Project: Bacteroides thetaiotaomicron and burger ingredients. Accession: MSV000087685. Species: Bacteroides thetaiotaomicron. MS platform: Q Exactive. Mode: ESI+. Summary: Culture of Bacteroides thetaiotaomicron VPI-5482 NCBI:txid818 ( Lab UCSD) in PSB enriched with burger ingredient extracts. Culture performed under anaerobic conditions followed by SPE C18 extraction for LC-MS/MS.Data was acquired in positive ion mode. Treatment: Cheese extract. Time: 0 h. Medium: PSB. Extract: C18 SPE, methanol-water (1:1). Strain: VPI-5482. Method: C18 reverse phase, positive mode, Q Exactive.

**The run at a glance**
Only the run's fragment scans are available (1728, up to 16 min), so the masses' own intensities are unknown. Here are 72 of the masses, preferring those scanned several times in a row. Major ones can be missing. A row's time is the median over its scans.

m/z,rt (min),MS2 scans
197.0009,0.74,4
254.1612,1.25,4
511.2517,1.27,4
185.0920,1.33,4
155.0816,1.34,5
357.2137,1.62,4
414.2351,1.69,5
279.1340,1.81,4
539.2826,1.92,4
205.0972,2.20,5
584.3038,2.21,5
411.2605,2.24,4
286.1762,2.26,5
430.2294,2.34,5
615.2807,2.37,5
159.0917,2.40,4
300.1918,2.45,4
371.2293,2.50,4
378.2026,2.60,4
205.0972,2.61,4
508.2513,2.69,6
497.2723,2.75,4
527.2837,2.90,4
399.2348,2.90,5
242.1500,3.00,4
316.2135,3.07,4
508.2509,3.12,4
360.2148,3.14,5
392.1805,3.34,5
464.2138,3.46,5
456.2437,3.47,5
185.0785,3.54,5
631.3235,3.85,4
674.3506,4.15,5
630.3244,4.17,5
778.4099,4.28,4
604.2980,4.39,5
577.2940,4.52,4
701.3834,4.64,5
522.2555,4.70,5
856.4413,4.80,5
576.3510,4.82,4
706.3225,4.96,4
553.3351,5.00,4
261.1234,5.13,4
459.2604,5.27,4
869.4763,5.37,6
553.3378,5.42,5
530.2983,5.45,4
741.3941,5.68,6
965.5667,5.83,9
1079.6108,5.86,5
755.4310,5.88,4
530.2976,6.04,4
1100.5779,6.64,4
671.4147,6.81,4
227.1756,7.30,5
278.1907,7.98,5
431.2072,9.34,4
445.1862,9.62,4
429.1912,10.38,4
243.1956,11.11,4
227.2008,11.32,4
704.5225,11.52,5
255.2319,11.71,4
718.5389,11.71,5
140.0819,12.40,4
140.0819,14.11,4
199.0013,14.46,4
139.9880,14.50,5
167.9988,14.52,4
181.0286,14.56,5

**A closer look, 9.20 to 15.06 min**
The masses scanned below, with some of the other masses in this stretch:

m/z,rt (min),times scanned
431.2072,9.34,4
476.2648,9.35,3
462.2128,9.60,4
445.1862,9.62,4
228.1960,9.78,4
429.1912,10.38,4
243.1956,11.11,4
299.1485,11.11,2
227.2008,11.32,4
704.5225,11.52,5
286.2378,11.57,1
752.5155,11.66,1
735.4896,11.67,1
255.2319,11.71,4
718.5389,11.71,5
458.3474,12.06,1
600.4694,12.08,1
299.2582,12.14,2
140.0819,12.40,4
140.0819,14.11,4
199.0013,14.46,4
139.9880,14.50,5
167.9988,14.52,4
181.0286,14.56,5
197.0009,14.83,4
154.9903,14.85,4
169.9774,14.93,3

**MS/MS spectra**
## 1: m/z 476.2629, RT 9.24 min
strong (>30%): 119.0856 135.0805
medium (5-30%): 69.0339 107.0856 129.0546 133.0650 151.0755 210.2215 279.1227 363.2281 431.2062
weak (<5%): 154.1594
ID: Tentative composition C26H38NO7+. Confidence 0.61.
Assigned peaks:
  69.0339 C4H5O+
  107.0856 C8H11+
  119.0856 C9H11+
  129.0546 C6H9O3+
  133.0650 C9H9O+
  135.0805 C9H11O+
  151.0755 C9H11O2+
  154.1594 C10H20N+
  210.2215 C14H28N+
  279.1227 C15H19O5+
  431.2062 C24H31O7+ loss of C2H7N

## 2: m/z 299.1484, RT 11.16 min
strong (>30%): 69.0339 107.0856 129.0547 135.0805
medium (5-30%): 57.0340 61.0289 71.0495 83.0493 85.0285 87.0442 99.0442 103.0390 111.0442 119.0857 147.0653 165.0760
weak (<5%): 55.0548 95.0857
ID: Ion C15H23O6+, likely [M+H]+ of C15H22O6; structure open. Confidence 0.98.
Assigned peaks:
  55.0548 C4H7+
  57.0340 C3H5O+
  61.0289 C2H5O2+
  69.0339 C4H5O+
  71.0495 C4H7O+
  83.0493 C5H7O+
  85.0285 C4H5O2+
  87.0442 C4H7O2+
  95.0857 C7H11+
  99.0442 C5H7O2+
  103.0390 C4H7O3+
  107.0856 C8H11+
  111.0442 C6H7O2+
  119.0857 C9H11+
  129.0547 C6H9O3+
  135.0805 C9H11O+
  147.0653 C6H11O4+
  165.0760 C6H13O5+
Possible structures for C15H22O6 [M+H]+ (probability):
  Cc1ccc(C2OCC(O)C(C(O)C(O)CO)O2)cc1C: 14%
  Cc1ccc(C2OC(CO)C(O)C(C(O)CO)O2)cc1C: 11%
  Cc1ccc(C2OCC(O)C(C(O)C(O)CO)O2)c(C)c1: 5%
  not listed: 70%

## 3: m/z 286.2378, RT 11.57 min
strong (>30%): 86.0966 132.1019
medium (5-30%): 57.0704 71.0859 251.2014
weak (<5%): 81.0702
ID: [M+H]+ of C16H31NO3; a weak lead is 2-(decanoylamino)hexanoic acid, CCCCCCCCCC(=O)NC(CCCC)C(=O)O or something close to it. Confidence 0.51. Class: Carboxylic acids and derivatives.
Assigned peaks:
  57.0704 C4H9+
  71.0859 C5H11+
  81.0702 C6H9+
  86.0966 C5H12N+
  132.1019 C6H14NO2+
  251.2014 C16H27O2+ loss of H2O + NH3

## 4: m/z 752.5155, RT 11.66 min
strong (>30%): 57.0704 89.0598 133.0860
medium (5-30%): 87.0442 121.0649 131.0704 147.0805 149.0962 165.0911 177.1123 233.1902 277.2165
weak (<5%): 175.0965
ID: [M+NH4]+ of C38H70O13, probably CC(C)(C)CC(C)(C)c1ccc(OCCOCCOCCOCCOCCOCCOCCOCCOCCOCCOCCOCCO)cc1. Confidence 0.75. Class: Benzene and substituted derivatives.
Assigned peaks:
  57.0704 C4H9+
  87.0442 C4H7O2+
  89.0598 C4H9O2+
  121.0649 C8H9O+
  131.0704 C6H11O3+
  133.0860 C6H13O3+
  147.0805 C10H11O+
  149.0962 C10H13O+
  165.0911 C10H13O2+
  175.0965 C8H15O4+
  177.1123 C8H17O4+
  233.1902 C16H25O+
  277.2165 C18H29O2+
Possible structures for C38H70O13 [M+NH4]+ (probability):
  CC(C)(C)CC(C)(C)c1ccc(OCCOCCOCCOCCOCCOCCOCCOCCOCCOCCOCCOCCO)cc1: 75%
  CCCCCCCCc1ccc(OCCOCCOCCOCCOCCOCCOCCOCCOCCOCCOCCOCCO)cc1: 4%
  not listed: 21%

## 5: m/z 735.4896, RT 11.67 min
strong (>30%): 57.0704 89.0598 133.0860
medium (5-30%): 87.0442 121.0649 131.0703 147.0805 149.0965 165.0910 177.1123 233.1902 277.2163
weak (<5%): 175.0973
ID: Appears at about the same time as scan 4, and the two masses fit one molecule, C38H70O13, as [M+NH4]+ there and [M+H]+ here. [M+H]+ of C38H70O13; best candidate, uncertain: CC(C)(C)CC(C)(C)c1ccc(OCCOCCOCCOCCOCCOCCOCCOCCOCCOCCOCCOCCO)cc1. Confidence 0.53. Class: Benzene and substituted derivatives.
Assigned peaks:
  57.0704 C4H9+
  87.0442 C4H7O2+
  89.0598 C4H9O2+
  121.0649 C8H9O+
  131.0703 C6H11O3+
  133.0860 C6H13O3+
  147.0805 C10H11O+
  149.0965 C10H13O+
  165.0910 C10H13O2+
  175.0973 C8H15O4+
  177.1123 C8H17O4+
  233.1902 C16H25O+
  277.2163 C18H29O2+
Possible structures for C38H70O13 [M+H]+ (probability):
  CC(C)(C)CC(C)(C)c1ccc(OCCOCCOCCOCCOCCOCCOCCOCCOCCOCCOCCOCCO)cc1: 53%
  CCCCCCCCc1ccc(OCCOCCOCCOCCOCCOCCOCCOCCOCCOCCOCCOCCO)cc1: 6%
  not listed: 41%

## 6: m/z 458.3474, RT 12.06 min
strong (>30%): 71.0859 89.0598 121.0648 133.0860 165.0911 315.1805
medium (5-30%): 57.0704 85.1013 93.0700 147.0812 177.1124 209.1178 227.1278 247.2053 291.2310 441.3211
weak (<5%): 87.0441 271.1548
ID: Ion C25H48NO6+, likely [M+NH4]+ of C25H44O6; structure open. Confidence 0.98. Class: Benzene and substituted derivatives.
Assigned peaks:
  57.0704 C4H9+
  71.0859 C5H11+
  85.1013 C6H13+
  87.0441 C4H7O2+
  93.0700 C7H9+
  121.0648 C8H9O+
  147.0812 C10H11O+
  165.0911 C10H13O2+
  209.1178 C12H17O3+
  227.1278 C12H19O4+
  247.2053 C17H27O+
  271.1548 C14H23O5+
  315.1805 C16H27O6+
  441.3211 C25H45O6+ loss of NH3
Possible structures for C25H44O6 [M+NH4]+ (probability):
  CCCCCCC(C)(C)c1ccc(OCCOCCOCCOCCOCCO)cc1: 28%
  CCCCCCCCCc1ccc(OCCOCCOCCOCCOCCO)cc1: 14%
  not listed: 58%

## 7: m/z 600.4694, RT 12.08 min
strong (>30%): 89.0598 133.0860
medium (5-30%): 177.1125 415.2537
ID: Likely Polidocanol, CCCCCCCCCCCCOCCOCCOCCOCCOCCOCCOCCOCCOCCO or a close isomer (C30H62O10, [M+NH4]+). Confidence 0.85. Class: Organooxygen compounds.
Assigned peaks:
  89.0598 C4H9O2+
  133.0860 C6H13O3+
  177.1125 C8H17O4+
  415.2537 C18H39O10+

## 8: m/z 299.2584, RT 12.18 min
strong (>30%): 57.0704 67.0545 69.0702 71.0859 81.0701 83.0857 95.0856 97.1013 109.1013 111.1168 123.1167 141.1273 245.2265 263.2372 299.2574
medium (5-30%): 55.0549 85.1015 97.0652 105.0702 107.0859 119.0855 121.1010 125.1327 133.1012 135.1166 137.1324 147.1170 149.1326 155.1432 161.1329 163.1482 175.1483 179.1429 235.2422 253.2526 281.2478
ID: Ion C18H35O3+, likely [M+H]+ of C18H34O3; structure open. Confidence 0.84. Class: Fatty Acyls.
Assigned peaks:
  55.0549 C4H7+
  57.0704 C4H9+
  67.0545 C5H7+
  69.0702 C5H9+
  71.0859 C5H11+
  81.0701 C6H9+
  83.0857 C6H11+
  85.1015 C6H13+
  95.0856 C7H11+
  97.0652 C6H9O+
  97.1013 C7H13+
  105.0702 C8H9+
  107.0859 C8H11+
  109.1013 C8H13+
  111.1168 C8H15+
  119.0855 C9H11+
  121.1010 C9H13+
  123.1167 C9H15+
  125.1327 C9H17+
  133.1012 C10H13+
  135.1166 C10H15+
  137.1324 C10H17+
  141.1273 C9H17O+
  147.1170 C11H15+
  149.1326 C11H17+
  155.1432 C10H19O+
  161.1329 C12H17+
  163.1482 C12H19+
  235.2422 C17H31+ loss of CH2O2 + H2O
  245.2265 C18H29+ loss of 3 H2O
  253.2526 C17H33O+ loss of CH2O2
  263.2372 C18H31O+ loss of 2 H2O
  281.2478 C18H33O2+ loss of H2O
  299.2574 C18H35O3+ (precursor)

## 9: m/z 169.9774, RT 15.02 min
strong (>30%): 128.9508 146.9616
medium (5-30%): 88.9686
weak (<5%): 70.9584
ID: Reads as inorganic or metal-containing ion. Confidence 0.80.

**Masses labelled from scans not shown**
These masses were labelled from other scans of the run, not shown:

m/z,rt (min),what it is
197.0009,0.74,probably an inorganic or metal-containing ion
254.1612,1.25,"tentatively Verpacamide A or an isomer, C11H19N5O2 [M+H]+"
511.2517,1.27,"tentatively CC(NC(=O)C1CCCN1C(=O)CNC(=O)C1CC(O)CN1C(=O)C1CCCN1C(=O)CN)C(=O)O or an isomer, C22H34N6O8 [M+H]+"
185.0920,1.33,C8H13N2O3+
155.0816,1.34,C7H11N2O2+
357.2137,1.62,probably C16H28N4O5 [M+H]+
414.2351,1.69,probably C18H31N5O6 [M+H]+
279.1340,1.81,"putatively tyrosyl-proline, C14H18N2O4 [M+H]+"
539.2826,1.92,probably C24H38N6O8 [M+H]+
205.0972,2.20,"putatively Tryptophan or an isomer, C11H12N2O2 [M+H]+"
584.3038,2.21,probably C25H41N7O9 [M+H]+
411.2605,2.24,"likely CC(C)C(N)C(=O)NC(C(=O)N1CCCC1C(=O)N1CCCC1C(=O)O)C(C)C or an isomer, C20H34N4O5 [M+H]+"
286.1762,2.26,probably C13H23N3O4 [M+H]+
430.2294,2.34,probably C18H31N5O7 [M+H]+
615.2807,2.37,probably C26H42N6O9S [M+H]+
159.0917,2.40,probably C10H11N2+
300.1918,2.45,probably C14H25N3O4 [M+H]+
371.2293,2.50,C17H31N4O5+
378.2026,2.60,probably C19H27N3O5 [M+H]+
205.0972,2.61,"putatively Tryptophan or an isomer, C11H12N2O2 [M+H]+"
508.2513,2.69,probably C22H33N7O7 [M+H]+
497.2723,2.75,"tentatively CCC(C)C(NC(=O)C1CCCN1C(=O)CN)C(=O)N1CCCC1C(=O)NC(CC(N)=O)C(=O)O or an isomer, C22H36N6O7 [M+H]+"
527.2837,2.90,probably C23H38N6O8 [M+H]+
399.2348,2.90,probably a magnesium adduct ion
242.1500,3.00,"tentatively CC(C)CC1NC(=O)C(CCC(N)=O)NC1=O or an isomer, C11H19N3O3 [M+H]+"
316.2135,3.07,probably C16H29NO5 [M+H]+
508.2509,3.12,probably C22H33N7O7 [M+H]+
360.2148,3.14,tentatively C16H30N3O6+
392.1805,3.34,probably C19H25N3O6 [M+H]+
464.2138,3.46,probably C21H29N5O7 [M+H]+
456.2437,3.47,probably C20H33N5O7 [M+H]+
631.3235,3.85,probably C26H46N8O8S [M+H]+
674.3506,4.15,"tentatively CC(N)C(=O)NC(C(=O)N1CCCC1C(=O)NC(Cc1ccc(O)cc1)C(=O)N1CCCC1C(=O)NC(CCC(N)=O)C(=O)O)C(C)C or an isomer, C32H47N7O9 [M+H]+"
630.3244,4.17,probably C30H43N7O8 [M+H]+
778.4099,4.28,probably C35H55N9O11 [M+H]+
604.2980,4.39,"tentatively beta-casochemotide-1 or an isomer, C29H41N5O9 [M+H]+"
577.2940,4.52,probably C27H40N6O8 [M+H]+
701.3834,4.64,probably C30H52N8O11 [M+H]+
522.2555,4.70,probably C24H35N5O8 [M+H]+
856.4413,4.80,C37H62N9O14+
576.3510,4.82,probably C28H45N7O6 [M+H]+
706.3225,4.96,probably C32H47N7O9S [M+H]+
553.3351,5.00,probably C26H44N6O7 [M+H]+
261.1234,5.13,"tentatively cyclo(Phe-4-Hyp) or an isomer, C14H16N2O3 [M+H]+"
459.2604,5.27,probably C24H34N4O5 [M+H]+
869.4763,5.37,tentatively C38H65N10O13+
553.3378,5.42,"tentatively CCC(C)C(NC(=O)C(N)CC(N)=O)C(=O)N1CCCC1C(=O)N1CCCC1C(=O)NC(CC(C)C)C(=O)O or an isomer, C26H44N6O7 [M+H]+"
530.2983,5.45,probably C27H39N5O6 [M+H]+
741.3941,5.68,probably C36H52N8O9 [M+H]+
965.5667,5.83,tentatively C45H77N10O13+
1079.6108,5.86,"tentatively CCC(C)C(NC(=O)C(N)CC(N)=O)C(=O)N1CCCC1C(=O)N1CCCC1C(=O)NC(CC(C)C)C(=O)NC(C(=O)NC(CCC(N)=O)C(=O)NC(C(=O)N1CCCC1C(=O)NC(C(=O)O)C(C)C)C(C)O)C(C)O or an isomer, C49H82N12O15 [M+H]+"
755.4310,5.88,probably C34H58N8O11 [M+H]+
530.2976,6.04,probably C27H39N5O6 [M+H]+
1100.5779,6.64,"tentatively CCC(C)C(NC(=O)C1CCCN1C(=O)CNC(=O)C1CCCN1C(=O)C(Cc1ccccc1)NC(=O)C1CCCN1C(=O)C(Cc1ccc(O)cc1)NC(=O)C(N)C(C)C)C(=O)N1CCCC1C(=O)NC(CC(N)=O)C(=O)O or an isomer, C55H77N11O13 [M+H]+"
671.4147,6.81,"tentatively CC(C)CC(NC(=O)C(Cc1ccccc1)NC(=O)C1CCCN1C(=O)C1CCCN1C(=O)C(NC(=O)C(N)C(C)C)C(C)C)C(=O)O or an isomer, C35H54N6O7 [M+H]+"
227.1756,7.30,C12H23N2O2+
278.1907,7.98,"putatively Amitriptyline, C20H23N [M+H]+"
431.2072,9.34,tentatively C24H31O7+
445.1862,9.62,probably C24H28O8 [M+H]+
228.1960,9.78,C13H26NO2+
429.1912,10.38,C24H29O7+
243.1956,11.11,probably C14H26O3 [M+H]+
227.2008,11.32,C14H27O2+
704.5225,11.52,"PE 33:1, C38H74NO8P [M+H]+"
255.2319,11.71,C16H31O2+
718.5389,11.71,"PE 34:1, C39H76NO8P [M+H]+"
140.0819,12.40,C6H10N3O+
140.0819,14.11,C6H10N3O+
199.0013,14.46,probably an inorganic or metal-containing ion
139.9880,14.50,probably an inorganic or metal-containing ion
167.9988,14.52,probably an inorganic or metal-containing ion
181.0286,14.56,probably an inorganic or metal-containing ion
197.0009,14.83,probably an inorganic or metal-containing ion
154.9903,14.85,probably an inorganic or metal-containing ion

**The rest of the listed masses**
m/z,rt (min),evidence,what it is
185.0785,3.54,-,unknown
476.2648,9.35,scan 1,tentatively C26H38NO7+
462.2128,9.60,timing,probably [M+NH4]+ of the molecule that gives 445.1862 (C24H28O8)
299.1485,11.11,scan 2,probably C15H22O6 [M+H]+
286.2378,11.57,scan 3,"tentatively 2-(decanoylamino)hexanoic acid or an isomer, C16H31NO3 [M+H]+"
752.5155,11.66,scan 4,"likely CC(C)(C)CC(C)(C)c1ccc(OCCOCCOCCOCCOCCOCCOCCOCCOCCOCCOCCOCCO)cc1, C38H70O13 [M+NH4]+, usually a lab contaminant"
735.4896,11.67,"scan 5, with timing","probably [M+H]+ of the molecule that gives 752.5155 (C38H70O13), usually a lab contaminant"
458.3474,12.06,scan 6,probably C25H44O6 [M+NH4]+
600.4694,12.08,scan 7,"likely Polidocanol or an isomer, C30H62O10 [M+NH4]+, usually a lab contaminant"
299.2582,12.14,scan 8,probably C18H34O3 [M+H]+
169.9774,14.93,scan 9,probably an inorganic or metal-containing ion

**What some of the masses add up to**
- At 9.62 min, 2 masses probably come from one molecule, C24H28O8: 445.1862 [M+H]+ and 462.2128 [M+NH4]+.
- At 11.66 min, 2 masses probably come from one molecule, likely CC(C)(C)CC(C)(C)c1ccc(OCCOCCOCCOCCOCCOCCOCCOCCOCCOCCOCCOCCO)cc1 (C38H70O13), usually a lab contaminant: 752.5155 [M+NH4]+ and 735.4896 [M+H]+.